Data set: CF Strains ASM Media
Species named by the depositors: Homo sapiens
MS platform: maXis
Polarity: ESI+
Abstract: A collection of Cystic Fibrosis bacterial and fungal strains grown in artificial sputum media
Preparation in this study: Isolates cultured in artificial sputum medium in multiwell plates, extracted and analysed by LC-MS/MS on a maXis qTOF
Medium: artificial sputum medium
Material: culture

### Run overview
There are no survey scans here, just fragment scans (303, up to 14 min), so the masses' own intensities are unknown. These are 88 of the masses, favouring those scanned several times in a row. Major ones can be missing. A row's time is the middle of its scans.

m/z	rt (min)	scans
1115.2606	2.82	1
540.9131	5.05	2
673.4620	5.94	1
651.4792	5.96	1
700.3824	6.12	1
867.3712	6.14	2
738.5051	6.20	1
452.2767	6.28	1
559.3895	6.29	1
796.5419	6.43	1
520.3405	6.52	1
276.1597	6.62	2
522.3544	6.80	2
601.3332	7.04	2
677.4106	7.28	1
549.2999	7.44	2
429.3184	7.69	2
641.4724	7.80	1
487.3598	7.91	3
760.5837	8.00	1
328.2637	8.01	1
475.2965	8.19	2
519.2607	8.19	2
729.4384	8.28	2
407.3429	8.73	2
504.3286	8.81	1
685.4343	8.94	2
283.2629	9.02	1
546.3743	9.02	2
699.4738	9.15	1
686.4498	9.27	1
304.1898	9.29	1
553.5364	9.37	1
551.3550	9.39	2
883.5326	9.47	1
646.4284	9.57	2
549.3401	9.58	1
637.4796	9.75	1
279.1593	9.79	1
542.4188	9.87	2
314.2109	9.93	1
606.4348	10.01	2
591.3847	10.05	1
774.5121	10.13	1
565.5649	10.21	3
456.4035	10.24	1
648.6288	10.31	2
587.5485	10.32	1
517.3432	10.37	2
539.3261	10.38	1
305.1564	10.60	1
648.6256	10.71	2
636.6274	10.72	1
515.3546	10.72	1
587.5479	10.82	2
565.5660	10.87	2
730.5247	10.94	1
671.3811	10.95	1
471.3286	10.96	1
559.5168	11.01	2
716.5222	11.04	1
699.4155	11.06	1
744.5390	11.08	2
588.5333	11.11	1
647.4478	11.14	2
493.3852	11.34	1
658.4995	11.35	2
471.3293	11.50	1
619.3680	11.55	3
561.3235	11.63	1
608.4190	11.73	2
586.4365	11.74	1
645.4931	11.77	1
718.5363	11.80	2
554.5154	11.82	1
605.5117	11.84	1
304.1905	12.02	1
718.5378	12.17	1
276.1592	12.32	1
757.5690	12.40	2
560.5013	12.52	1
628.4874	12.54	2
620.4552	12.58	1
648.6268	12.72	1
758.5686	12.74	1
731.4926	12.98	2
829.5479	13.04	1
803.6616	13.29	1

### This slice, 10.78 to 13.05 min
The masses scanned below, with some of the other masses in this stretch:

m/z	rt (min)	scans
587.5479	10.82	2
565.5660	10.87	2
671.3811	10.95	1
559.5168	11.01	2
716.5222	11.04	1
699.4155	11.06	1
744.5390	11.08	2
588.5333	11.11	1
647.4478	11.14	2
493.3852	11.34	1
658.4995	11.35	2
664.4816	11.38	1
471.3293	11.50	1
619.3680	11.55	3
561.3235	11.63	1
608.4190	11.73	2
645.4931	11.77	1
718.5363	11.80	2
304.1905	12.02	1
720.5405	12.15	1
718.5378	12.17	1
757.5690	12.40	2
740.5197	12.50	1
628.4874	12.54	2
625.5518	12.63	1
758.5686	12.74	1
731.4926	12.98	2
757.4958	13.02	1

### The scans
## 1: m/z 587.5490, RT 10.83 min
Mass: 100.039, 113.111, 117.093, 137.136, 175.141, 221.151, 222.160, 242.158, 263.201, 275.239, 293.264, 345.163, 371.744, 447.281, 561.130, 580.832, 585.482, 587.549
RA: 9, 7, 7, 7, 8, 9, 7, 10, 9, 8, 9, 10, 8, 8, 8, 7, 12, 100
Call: Ion formula probably C36H72N2NaO2+. This ion alone may not settle the call.

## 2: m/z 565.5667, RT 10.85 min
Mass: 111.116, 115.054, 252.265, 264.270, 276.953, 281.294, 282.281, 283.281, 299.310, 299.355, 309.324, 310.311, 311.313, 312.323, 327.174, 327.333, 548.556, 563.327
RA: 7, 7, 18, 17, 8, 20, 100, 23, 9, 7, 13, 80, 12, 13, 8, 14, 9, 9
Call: Ion formula probably C36H73N2O2+. (p = 0.59).
Possible structures for C36H72N2O2 [M+H]+ (probability): N-[2-(hexadecanoylamino)ethyl]octadecanamide, CCCCCCCCCCCCCCCCCC(=O)NCCNC(=O)CCCCCCCCCCCCCCC 0.19; N-[4-(hexadecanoylamino)butyl]hexadecanamide, CCCCCCCCCCCCCCCC(=O)NCCCCNC(=O)CCCCCCCCCCCCCCC 0.07; other 0.74
Fragment ions: 111.116 = C8H15+; 115.054 = C9H7+; 264.270 = C18H34N+; 281.294 = C18H37N2+; 282.281 = C18H36NO+; 310.311 = C20H40NO+

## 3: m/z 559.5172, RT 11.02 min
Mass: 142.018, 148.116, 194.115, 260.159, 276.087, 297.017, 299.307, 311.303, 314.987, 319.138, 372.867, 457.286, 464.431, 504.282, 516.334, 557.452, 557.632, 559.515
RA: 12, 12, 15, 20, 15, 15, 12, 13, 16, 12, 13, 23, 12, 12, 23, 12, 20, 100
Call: Ion formula probably C34H68N2NaO2+. This ion alone may not settle the call.

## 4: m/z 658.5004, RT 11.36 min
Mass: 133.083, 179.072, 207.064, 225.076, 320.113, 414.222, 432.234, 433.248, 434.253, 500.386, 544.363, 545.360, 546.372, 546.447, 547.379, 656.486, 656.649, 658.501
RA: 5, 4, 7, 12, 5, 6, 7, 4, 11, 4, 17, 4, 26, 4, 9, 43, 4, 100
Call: Ion formula probably C38H69NNaO6+. This ion alone may not settle the call. (p = 0.59).
Fragment ions: 179.072 = C10H11O3+; 225.076 = C11H13O5+; 432.234 = C22H35NNaO6+; 434.253 = C22H37NNaO6+; 544.363 = C30H51NNaO6+; 546.372 = C30H53NNaO6+; 546.447 = C32H61NNaO4+; 658.501 = C38H69NNaO6+ (precursor)

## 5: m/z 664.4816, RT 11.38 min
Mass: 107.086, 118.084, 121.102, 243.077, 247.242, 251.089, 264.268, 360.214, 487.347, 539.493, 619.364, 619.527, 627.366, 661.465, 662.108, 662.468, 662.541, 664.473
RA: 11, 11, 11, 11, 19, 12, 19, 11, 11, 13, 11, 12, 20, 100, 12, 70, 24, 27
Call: Low-mass fragments fit 121.102 C9H13+, 107.086 C8H11+.

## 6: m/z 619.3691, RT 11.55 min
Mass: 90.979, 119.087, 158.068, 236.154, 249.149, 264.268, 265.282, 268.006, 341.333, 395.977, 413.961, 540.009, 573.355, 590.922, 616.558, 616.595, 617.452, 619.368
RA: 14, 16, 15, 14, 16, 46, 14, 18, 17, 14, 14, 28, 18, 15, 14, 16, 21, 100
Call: Low-mass fragments fit 119.087 C9H11+.

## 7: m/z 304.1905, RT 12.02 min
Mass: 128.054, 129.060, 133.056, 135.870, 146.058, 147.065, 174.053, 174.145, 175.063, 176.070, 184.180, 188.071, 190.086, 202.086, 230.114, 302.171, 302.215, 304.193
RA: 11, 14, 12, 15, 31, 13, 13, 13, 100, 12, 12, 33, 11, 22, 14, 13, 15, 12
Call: The ion is C18H26NO3+.

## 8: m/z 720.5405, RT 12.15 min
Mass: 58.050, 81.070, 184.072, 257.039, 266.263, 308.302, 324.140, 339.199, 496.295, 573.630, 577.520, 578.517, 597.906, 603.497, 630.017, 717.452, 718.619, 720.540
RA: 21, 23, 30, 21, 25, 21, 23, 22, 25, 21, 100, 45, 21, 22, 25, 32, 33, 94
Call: Low-mass fragments fit 81.070 C6H9+.

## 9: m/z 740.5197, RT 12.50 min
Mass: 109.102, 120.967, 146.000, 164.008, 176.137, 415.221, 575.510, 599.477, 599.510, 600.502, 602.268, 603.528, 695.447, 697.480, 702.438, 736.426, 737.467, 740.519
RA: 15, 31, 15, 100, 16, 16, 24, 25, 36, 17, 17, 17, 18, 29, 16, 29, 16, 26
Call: Tentatively the lipid PE 34:1 (C39H76NO8P, [M+Na]+). (p = 0.64).
Fragment ions: 109.102 = C8H13+; 120.967 = C2H2O4P+; 146.000 = C4H5NO3P+; 164.008 = C2H8NNaO4P+; 415.221 = C19H37NaO6P+; 599.510 = C34H73NaO4P+; 600.502 = C38H66NO4+; 697.480 = C37H71NaO8P+ (C2H5N lost); 740.519 = C39H76NNaO8P+ (precursor)

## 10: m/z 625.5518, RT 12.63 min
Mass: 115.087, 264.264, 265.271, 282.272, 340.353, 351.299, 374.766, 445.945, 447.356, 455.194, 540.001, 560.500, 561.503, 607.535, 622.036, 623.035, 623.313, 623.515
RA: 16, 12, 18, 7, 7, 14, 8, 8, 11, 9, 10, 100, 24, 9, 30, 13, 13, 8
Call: Ion formula probably C37H73N2O5+.

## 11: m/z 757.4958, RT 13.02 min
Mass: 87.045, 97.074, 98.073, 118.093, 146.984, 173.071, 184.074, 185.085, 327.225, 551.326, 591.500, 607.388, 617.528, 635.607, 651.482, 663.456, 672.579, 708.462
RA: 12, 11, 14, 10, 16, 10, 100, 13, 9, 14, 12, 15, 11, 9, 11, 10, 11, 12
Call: Low-mass fragments fit 87.045 C4H7O2+.

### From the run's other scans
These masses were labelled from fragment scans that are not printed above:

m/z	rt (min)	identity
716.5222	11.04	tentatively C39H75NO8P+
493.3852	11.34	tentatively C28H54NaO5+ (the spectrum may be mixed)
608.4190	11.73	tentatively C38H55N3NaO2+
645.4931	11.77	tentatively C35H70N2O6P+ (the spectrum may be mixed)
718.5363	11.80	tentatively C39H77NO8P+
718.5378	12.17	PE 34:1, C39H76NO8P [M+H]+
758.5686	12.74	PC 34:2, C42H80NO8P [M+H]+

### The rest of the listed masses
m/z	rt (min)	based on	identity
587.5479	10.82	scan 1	tentatively C36H72N2NaO2+
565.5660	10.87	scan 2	tentatively C36H73N2O2+
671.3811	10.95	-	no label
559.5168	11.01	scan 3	tentatively C34H68N2NaO2+
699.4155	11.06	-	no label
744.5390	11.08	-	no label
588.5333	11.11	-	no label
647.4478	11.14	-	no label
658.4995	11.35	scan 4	tentatively C38H69NNaO6+
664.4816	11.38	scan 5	no label
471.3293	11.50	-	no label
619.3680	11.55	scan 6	no label
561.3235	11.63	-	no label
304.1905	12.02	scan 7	probably C18H26NO3+
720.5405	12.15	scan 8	no label
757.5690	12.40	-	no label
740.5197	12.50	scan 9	tentatively PE 34:1, C39H76NO8P [M+Na]+
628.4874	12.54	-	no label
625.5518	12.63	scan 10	tentatively C37H73N2O5+
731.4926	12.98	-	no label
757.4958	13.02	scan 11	no label